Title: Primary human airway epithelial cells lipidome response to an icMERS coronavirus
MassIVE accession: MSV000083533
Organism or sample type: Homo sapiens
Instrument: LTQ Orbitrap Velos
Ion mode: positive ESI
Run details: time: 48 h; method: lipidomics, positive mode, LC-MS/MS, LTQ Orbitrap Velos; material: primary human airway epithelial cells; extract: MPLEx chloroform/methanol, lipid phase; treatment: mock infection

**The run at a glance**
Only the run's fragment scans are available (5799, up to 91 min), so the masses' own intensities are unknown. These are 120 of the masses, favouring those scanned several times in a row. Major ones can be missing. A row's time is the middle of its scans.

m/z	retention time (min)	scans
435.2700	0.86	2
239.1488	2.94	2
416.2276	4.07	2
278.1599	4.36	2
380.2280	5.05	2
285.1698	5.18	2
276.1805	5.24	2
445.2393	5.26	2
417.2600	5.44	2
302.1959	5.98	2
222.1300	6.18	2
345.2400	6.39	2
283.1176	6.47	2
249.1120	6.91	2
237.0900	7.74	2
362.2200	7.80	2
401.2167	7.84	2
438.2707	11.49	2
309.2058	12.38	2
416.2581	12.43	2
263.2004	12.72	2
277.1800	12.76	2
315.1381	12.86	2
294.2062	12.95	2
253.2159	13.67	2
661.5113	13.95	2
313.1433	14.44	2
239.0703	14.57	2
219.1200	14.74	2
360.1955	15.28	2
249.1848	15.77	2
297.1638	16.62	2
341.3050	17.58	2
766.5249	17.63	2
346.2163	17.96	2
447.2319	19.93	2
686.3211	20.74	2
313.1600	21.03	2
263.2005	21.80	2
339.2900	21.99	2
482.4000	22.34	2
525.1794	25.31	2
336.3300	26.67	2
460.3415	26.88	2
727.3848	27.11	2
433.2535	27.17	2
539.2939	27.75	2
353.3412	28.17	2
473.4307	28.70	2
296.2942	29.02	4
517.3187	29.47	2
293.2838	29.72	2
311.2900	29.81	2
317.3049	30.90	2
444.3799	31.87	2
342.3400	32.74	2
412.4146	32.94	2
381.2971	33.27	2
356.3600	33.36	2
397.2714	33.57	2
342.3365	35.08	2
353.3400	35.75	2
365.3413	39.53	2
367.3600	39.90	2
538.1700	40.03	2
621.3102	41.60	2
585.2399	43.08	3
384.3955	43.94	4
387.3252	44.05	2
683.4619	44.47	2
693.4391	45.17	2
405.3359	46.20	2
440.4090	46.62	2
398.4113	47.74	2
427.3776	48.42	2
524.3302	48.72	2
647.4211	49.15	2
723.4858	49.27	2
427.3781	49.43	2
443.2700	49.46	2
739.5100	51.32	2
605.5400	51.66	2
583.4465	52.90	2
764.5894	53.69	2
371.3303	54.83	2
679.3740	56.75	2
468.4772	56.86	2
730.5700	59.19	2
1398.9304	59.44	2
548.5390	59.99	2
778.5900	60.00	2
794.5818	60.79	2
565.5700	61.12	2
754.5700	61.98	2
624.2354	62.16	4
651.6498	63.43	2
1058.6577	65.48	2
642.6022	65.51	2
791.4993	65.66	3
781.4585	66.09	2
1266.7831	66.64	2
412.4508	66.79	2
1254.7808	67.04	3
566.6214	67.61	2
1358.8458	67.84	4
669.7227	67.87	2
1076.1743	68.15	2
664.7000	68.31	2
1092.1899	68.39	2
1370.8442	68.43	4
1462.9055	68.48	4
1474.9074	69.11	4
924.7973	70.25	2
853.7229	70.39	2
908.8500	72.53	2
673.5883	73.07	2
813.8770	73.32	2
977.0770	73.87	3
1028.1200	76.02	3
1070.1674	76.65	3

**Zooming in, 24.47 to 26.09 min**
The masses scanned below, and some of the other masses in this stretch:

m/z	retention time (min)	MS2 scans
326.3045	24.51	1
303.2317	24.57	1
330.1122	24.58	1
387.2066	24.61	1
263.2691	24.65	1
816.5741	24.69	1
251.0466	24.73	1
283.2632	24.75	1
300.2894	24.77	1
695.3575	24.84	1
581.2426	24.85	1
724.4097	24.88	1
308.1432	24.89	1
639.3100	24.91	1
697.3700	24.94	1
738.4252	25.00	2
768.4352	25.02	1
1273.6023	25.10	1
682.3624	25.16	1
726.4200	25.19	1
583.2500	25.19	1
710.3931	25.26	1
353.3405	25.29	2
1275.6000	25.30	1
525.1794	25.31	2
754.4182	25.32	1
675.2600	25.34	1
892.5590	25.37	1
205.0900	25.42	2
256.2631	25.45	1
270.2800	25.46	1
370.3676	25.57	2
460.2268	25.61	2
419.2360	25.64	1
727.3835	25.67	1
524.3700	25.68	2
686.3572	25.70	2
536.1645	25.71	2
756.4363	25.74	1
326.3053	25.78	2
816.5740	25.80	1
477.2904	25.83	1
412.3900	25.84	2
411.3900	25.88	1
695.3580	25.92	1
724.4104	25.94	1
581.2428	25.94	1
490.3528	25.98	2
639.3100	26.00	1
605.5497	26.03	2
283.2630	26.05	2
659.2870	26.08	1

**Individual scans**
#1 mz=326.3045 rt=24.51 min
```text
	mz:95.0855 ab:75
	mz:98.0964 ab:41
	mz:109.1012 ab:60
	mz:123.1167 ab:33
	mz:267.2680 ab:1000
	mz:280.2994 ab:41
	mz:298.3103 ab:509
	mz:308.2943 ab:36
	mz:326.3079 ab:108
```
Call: Likely formula C20H39NO2 ([M+H]+, ion C20H40NO2+).
Peak formulas, by exact mass: 95.0855 C7H11+; 98.0964 C6H12N+; 109.1012 C8H13+; 267.2680 C18H35O+ (C2H5NO lost); 280.2994 C19H38N+ (CH2O2 lost); 298.3103 C19H40NO+ (CO lost); 326.3079 C20H40NO2+ precursor
Possible structures for C20H39NO2 [M+H]+ (probability): 0.13 N-(2-oxoethyl)octadecanamide, CCCCCCCCCCCCCCCCCC(=O)NCC=O; 0.87 none of these

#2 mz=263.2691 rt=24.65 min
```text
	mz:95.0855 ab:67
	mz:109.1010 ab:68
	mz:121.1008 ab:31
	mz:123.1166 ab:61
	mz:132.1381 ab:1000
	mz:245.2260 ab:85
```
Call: Ion formula probably C14H35N2O2+.
Peak formulas, by exact mass: 95.0855 C7H11+; 109.1010 C8H13+; 123.1166 C9H15+; 132.1381 C7H18NO+

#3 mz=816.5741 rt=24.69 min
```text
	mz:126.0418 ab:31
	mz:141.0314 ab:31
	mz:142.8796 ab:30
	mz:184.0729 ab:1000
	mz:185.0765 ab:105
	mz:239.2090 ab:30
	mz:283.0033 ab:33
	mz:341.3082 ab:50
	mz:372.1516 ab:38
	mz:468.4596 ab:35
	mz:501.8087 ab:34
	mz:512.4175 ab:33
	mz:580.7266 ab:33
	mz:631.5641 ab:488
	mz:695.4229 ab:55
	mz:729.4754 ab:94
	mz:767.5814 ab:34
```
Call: [M+H]+ of PS 38:2, C44H82NO10P (rule-based lipid annotation).
Peak formulas, by exact mass: 631.5641 C41H75O4+

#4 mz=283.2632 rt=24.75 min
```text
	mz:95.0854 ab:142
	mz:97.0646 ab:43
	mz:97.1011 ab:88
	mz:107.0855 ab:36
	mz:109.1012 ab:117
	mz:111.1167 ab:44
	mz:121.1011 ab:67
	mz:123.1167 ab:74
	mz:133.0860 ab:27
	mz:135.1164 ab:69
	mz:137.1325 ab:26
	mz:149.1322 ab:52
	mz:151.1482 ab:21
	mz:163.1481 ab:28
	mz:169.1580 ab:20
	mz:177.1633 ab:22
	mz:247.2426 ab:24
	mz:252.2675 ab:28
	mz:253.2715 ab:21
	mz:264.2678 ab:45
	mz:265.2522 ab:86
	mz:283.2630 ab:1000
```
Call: The ion is C18H35O2+.
Peak formulas, by exact mass: 95.0854 C7H11+; 97.0646 C6H9O+; 97.1011 C7H13+; 107.0855 C8H11+; 109.1012 C8H13+; 111.1167 C8H15+; 121.1011 C9H13+; 123.1167 C9H15+; 135.1164 C10H15+; 137.1325 C10H17+; 149.1322 C11H17+; 151.1482 C11H19+; 169.1580 C11H21O+; 247.2426 C18H31+ (2 H2O lost); 265.2522 C18H33O+ (H2O lost); 283.2630 C18H35O2+ precursor

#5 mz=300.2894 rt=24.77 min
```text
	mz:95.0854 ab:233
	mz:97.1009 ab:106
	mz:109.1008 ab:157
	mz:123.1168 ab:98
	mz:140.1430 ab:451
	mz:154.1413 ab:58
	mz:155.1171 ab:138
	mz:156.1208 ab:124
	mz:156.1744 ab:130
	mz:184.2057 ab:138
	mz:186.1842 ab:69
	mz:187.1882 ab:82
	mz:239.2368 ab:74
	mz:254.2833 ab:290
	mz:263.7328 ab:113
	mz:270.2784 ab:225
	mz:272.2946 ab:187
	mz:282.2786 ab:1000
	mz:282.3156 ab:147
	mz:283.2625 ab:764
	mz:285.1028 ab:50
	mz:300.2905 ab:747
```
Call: [M+H]+ of C18H37NO2; a weak lead is Palmitoylethanolamide, CCCCCCCCCCCCCCCC(=O)NCCO or something close to it. Likely class: Organonitrogen compounds.
Peak formulas, by exact mass: 95.0854 C7H11+; 97.1009 C7H13+; 109.1008 C8H13+; 123.1168 C9H15+; 140.1430 C9H18N+; 156.1744 C10H22N+; 184.2057 C12H26N+; 186.1842 C11H24NO+; 239.2368 C16H31O+ (C2H7NO lost); 254.2833 C17H36N+ (CH2O2 lost); 270.2784 C17H36NO+ (CH2O lost); 272.2946 C17H38NO+ (CO lost); 282.2786 C18H36NO+ (H2O lost); 283.2625 C18H35O2+ (NH3 lost); 300.2905 C18H38NO2+ precursor

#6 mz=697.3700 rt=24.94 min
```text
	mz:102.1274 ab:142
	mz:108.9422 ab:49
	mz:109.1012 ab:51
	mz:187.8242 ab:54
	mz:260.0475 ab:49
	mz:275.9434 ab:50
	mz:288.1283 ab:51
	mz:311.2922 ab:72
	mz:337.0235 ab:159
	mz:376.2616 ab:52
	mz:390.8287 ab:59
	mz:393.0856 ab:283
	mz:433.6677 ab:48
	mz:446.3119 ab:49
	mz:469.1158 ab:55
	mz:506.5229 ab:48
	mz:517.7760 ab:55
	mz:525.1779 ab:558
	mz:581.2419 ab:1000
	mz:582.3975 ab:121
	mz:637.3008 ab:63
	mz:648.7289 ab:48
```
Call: By mass alone: 109.1012 C8H13+, 102.1274 C6H16N+.

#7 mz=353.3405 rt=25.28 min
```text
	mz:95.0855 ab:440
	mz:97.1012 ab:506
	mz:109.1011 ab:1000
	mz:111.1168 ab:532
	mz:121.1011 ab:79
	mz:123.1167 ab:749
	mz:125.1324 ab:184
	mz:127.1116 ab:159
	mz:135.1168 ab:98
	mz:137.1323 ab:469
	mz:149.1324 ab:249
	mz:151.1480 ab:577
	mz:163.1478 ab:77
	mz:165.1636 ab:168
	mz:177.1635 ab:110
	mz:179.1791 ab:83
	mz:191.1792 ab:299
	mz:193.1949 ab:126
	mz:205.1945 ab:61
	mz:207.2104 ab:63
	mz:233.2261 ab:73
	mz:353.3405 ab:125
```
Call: Likely formula C23H44O2 ([M+H]+, ion C23H45O2+).
Peak formulas, by exact mass: 95.0855 C7H11+; 97.1012 C7H13+; 109.1011 C8H13+; 111.1168 C8H15+; 121.1011 C9H13+; 123.1167 C9H15+; 125.1324 C9H17+; 127.1116 C8H15O+; 135.1168 C10H15+; 137.1323 C10H17+; 149.1324 C11H17+; 151.1480 C11H19+; 163.1478 C12H19+; 165.1636 C12H21+; 177.1635 C13H21+; 179.1791 C13H23+; 191.1792 C14H23+; 193.1949 C14H25+; 207.2104 C15H27+; 353.3405 C23H45O2+ precursor

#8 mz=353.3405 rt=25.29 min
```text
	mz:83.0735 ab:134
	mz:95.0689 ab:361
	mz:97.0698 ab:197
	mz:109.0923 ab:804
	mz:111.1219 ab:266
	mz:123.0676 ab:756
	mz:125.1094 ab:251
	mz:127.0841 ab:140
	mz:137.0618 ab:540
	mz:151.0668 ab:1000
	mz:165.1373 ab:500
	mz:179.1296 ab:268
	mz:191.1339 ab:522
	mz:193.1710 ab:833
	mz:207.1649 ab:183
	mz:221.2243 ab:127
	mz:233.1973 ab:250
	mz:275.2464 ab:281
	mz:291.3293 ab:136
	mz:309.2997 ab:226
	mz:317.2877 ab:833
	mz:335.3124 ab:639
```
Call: The ion is C23H45O2+. This scan alone may not settle the call. Some main peaks are unassigned, so the spectrum may be mixed.

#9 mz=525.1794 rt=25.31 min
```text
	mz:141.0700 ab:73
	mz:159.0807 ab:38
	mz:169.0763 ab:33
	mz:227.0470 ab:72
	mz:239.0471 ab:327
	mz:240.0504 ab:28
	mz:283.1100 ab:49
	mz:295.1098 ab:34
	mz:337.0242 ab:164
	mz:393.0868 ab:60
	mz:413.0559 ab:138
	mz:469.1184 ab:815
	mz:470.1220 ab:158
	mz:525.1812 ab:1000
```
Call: Likely formula C25H34O8P2 ([M+H]+, ion C25H35O8P2+).
Peak formulas, by exact mass: 141.0700 C11H9+; 159.0807 C11H11O+; 227.0470 C10H12O4P+; 239.0471 C11H12O4P+; 337.0242 C11H15O8P2+; 413.0559 C17H19O8P2+; 469.1184 C21H27O8P2+ (C4H8 lost); 525.1812 C25H35O8P2+ precursor
Possible structures for C25H34O8P2 [M+H]+ (probability): 0.12 CC(C)(C)c1ccc(OP2(=O)OCC3(CO2)COP(=O)(Oc2ccc(C(C)(C)C)cc2)OC3)cc1 (in silico); 0.05 CC(C)(C)c1ccccc1OP1(=O)OCC2(CO1)COP(=O)(Oc1ccccc1C(C)(C)C)OC2 (in silico); 0.83 none of these

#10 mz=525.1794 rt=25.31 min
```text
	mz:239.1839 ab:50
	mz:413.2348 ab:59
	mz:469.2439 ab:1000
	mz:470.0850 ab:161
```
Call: Ion formula probably C25H35O8P2+. This scan alone may not settle the call. Some main peaks are unassigned, so the spectrum may be mixed.

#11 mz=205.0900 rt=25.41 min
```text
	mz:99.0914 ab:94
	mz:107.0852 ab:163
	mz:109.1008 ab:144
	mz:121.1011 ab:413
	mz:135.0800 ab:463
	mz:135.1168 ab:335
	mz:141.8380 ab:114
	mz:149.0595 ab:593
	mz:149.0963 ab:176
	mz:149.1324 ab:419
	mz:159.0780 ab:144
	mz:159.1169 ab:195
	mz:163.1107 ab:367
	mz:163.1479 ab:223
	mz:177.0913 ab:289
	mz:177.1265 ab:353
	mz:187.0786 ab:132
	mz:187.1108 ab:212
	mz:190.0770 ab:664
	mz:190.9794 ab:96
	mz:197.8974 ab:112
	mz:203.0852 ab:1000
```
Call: Losses from the precursor: H2O to 187.0786. By mass alone: 109.1008 C8H13+.

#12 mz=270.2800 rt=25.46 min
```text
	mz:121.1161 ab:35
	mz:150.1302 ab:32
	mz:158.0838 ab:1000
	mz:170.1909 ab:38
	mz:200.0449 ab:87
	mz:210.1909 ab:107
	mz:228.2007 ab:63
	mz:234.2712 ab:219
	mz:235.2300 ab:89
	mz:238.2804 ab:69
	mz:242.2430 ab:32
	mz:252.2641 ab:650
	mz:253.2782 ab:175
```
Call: Ion formula probably C17H36NO+. This scan alone may not settle the call. Some main peaks are unassigned, so the spectrum may be mixed.

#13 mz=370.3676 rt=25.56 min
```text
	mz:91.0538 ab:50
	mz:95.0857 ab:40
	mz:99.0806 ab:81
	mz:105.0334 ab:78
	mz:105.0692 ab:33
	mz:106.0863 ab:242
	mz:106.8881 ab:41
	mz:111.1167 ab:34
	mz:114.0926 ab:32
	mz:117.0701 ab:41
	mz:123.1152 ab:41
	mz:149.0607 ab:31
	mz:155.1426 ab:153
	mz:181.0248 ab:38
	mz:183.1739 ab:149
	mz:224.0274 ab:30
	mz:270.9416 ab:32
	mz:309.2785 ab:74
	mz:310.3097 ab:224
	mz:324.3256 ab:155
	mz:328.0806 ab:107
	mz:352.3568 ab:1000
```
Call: The ion is C23H48NO2+.
Peak formulas, by exact mass: 91.0538 C7H7+; 99.0806 C6H11O+; 106.0863 C4H12NO2+; 155.1426 C10H19O+; 183.1739 C12H23O+; 310.3097 C20H40NO+ (C3H8O lost); 324.3256 C21H42NO+ (C2H6O lost); 352.3568 C23H46NO+ (H2O lost)
Possible structures for C23H47NO2 [M+H]+ (probability): 0.05 CCCCCCCCCCCCCCCCCNCCCCCC(=O)O; 0.05 2-[2-hydroxyethyl(nonadec-1-enyl)amino]ethanol, CCCCCCCCCCCCCCCCCC=CN(CCO)CCO; 0.90 none of these

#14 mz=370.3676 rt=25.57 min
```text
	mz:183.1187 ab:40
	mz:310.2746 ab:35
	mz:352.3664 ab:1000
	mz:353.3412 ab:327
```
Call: Ion formula probably C23H48NO2+. Some main peaks are unassigned, so the spectrum may be mixed.

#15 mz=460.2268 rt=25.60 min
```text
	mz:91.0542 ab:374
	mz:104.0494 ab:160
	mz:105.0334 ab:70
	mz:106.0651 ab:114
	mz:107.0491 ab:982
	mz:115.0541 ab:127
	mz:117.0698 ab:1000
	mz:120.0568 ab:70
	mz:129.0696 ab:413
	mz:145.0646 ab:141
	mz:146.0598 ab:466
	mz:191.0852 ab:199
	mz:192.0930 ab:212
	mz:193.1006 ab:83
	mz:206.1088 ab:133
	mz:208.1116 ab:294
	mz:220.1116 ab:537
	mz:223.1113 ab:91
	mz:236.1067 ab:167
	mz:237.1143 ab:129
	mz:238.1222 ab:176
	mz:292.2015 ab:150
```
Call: Candidate ion formulas, none certain: C32H30NO2+ 0.51. The first would be C32H29NO2 as [M+H]+. If C32H30NO2+: assigned ions: 238.1222 C16H16NO+, 236.1067 C16H14NO+, 223.1113 C16H15O+, 220.1116 C16H14N+, 208.1116 C15H14N+, 193.1006 C15H13+, 191.0852 C15H11+, 146.0598 C9H8NO+, 145.0646 C10H9O+, 129.0696 C10H9+, 117.0698 C9H9+, 115.0541 C9H7+, 107.0491 C7H7O+, 106.0651 C7H8N+, 105.0334 C7H5O+, 104.0494 C7H6N+, 91.0542 C7H7+.

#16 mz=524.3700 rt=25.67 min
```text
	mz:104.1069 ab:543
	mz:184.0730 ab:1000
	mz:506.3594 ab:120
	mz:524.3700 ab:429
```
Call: Fragments are those of a lysophosphatidylcholine. Mass fits LPC 18:0, C26H54NO7P, as [M+H]+. Branching and the place of the chain on the backbone are not determined.
Peak formulas, by exact mass: 104.1069 C5H14NO+; 184.0730 C5H15NO4P+; 506.3594 C26H53NO6P+ (H2O lost); 524.3700 C26H55NO7P+ precursor

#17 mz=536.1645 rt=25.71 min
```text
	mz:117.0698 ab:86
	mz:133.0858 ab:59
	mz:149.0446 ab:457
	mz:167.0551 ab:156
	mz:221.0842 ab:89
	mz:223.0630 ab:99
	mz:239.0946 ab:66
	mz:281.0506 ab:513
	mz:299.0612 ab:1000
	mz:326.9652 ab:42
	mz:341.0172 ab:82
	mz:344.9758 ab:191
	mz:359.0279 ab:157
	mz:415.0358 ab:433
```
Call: By mass alone: 133.0858 C6H13O3+, 117.0698 C9H9+.

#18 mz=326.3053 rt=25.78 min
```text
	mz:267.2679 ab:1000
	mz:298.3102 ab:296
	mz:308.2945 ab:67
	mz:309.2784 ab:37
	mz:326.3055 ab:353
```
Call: Likely formula C20H39NO2 ([M+H]+, ion C20H40NO2+).
Peak formulas, by exact mass: 267.2679 C18H35O+ (C2H5NO lost); 298.3102 C19H40NO+ (CO lost); 308.2945 C20H38NO+ (H2O lost); 326.3055 C20H40NO2+ precursor
Possible structures for C20H39NO2 [M+H]+ (probability): 0.22 N-(2-oxoethyl)octadecanamide, CCCCCCCCCCCCCCCCCC(=O)NCC=O; 0.78 none of these

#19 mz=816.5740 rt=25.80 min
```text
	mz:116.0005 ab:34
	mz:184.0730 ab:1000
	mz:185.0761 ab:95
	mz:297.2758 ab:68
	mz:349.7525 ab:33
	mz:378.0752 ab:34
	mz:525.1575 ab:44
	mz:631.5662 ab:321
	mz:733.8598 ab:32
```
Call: phosphatidylserine; PS 38:2; C44H82NO10P; [M+H]+. Only the total of carbons and double bonds is known.
Peak formulas, by exact mass: 631.5662 C41H75O4+

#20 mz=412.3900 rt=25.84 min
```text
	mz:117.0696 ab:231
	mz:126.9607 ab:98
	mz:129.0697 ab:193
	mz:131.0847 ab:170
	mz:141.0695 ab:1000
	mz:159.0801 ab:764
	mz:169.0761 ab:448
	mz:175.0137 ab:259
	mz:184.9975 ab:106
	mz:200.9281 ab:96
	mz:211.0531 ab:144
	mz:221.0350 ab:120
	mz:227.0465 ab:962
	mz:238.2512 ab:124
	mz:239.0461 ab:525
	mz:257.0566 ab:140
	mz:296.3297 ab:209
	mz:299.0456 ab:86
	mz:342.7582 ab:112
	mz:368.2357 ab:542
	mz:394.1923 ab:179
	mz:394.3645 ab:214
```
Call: By mass alone: 141.0695 C11H9+, 131.0847 C10H11+, 129.0697 C10H9+, 117.0696 C9H9+.

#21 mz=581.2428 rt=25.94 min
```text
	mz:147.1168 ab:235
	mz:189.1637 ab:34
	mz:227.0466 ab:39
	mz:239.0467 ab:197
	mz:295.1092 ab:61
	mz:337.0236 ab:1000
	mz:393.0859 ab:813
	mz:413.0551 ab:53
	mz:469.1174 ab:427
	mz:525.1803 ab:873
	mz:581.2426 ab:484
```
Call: Losses from the precursor: C4H8 to 525.1803. By mass alone: 147.1168 C11H15+.

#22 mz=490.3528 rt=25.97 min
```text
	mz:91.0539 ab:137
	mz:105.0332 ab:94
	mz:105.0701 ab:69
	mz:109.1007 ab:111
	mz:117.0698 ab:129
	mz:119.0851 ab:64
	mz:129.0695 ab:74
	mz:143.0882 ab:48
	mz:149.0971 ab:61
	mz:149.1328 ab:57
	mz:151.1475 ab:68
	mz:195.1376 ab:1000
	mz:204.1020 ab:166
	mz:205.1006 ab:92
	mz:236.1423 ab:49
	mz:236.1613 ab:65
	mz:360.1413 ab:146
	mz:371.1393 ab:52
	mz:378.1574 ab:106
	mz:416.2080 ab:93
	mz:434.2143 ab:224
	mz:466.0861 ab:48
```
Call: Ion formula probably C29H48NO5+.
Peak formulas, by exact mass: 91.0539 C7H7+; 105.0332 C7H5O+; 105.0701 C8H9+; 109.1007 C8H13+; 117.0698 C9H9+; 119.0851 C9H11+; 129.0695 C10H9+; 149.1328 C11H17+; 151.1475 C11H19+; 195.1376 C12H19O2+; 204.1020 C12H14NO2+; 205.1006 C16H13+; 236.1423 C17H18N+

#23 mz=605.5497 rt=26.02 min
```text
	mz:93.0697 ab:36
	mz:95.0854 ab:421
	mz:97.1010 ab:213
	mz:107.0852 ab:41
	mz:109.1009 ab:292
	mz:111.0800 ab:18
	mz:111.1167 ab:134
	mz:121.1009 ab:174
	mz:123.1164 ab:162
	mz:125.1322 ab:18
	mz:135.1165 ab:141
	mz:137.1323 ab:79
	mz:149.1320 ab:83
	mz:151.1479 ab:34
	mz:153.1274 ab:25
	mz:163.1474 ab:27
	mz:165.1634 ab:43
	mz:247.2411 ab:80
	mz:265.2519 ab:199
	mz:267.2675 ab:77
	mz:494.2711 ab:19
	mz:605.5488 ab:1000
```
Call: Likely formula C39H74O5 ([M+H-H2O]+, ion C39H73O4+). Likely class: Glycerolipids.
Peak formulas, by exact mass: 93.0697 C7H9+; 95.0854 C7H11+; 97.1010 C7H13+; 107.0852 C8H11+; 109.1009 C8H13+; 111.0800 C7H11O+; 111.1167 C8H15+; 121.1009 C9H13+; 123.1164 C9H15+; 125.1322 C9H17+; 135.1165 C10H15+; 137.1323 C10H17+; 149.1320 C11H17+; 151.1479 C11H19+; 153.1274 C10H17O+; 163.1474 C12H19+; 165.1634 C12H21+; 247.2411 C18H31+; 265.2519 C18H33O+; 267.2675 C18H35O+; 605.5488 C39H73O4+ precursor

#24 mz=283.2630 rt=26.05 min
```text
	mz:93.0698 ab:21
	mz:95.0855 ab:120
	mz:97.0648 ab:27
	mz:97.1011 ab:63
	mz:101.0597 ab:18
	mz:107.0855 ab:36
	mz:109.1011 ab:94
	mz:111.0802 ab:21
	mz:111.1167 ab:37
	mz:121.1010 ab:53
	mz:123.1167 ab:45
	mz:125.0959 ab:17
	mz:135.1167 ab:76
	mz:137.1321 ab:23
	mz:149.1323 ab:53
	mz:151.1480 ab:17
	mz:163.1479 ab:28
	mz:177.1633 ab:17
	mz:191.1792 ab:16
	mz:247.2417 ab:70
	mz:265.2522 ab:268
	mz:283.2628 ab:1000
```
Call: The ion is C18H35O2+.
Peak formulas, by exact mass: 93.0698 C7H9+; 95.0855 C7H11+; 97.0648 C6H9O+; 97.1011 C7H13+; 101.0597 C5H9O2+; 107.0855 C8H11+; 109.1011 C8H13+; 111.0802 C7H11O+; 111.1167 C8H15+; 121.1010 C9H13+; 123.1167 C9H15+; 125.0959 C8H13O+; 135.1167 C10H15+; 137.1321 C10H17+; 149.1323 C11H17+; 151.1480 C11H19+; 247.2417 C18H31+ (2 H2O lost); 265.2522 C18H33O+ (H2O lost); 283.2628 C18H35O2+ precursor

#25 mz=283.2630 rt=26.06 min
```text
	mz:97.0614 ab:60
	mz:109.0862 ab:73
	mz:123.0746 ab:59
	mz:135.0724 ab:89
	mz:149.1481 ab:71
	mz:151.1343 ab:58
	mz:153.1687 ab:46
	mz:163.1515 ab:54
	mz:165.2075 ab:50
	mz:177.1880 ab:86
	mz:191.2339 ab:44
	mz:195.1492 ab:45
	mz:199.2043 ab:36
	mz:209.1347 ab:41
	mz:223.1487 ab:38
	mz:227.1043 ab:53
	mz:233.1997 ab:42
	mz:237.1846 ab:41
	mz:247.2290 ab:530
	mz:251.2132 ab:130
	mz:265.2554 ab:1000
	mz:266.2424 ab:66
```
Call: Ion formula probably C18H35O2+.

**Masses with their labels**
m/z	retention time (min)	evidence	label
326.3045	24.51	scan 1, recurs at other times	probably C20H39NO2 [M+H]+ (perhaps background, or a peak's tail)
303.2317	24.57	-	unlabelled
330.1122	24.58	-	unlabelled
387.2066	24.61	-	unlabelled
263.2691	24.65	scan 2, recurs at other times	tentatively C14H35N2O2+ (perhaps background, or a peak's tail)
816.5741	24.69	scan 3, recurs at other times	PS 38:2, C44H82NO10P [M+H]+ (perhaps background, or a peak's tail)
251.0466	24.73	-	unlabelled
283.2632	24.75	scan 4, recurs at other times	C18H35O2+ (perhaps background, or a peak's tail)
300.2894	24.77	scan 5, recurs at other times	tentatively Palmitoylethanolamide or an isomer, C18H37NO2 [M+H]+ (perhaps background, or a peak's tail)
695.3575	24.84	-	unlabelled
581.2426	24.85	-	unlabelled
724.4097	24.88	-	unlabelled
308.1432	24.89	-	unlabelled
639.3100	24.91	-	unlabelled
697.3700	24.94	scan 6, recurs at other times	unlabelled (perhaps background, or a peak's tail)
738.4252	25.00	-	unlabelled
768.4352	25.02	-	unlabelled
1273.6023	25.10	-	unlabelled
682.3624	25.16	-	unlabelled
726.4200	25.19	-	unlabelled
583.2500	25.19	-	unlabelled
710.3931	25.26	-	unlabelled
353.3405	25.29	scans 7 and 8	probably C23H44O2 [M+H]+
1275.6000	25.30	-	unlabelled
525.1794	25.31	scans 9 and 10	probably C25H34O8P2 [M+H]+
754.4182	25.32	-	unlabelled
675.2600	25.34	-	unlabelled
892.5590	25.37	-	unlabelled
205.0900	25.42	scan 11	unlabelled
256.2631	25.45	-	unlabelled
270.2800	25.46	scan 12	tentatively C17H36NO+ (the spectrum may be mixed)
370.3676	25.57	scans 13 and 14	C23H48NO2+
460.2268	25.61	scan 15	unlabelled
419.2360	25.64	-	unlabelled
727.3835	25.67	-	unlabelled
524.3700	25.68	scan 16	LPC 18:0, C26H54NO7P [M+H]+
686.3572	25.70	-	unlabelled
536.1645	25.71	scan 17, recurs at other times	unlabelled (perhaps background, or a peak's tail)
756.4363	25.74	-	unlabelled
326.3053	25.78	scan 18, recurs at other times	probably C20H39NO2 [M+H]+ (perhaps background, or a peak's tail)
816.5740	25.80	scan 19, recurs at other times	PS 38:2, C44H82NO10P [M+H]+ (perhaps background, or a peak's tail)
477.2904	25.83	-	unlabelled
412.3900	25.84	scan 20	unlabelled
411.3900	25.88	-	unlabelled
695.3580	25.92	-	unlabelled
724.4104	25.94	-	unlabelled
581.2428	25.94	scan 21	unlabelled
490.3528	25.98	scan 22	tentatively C29H48NO5+
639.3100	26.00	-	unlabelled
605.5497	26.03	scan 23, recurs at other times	probably C39H74O5 [M+H-H2O]+ (perhaps background, or a peak's tail)
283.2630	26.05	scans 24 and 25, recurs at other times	C18H35O2+ (perhaps background, or a peak's tail)
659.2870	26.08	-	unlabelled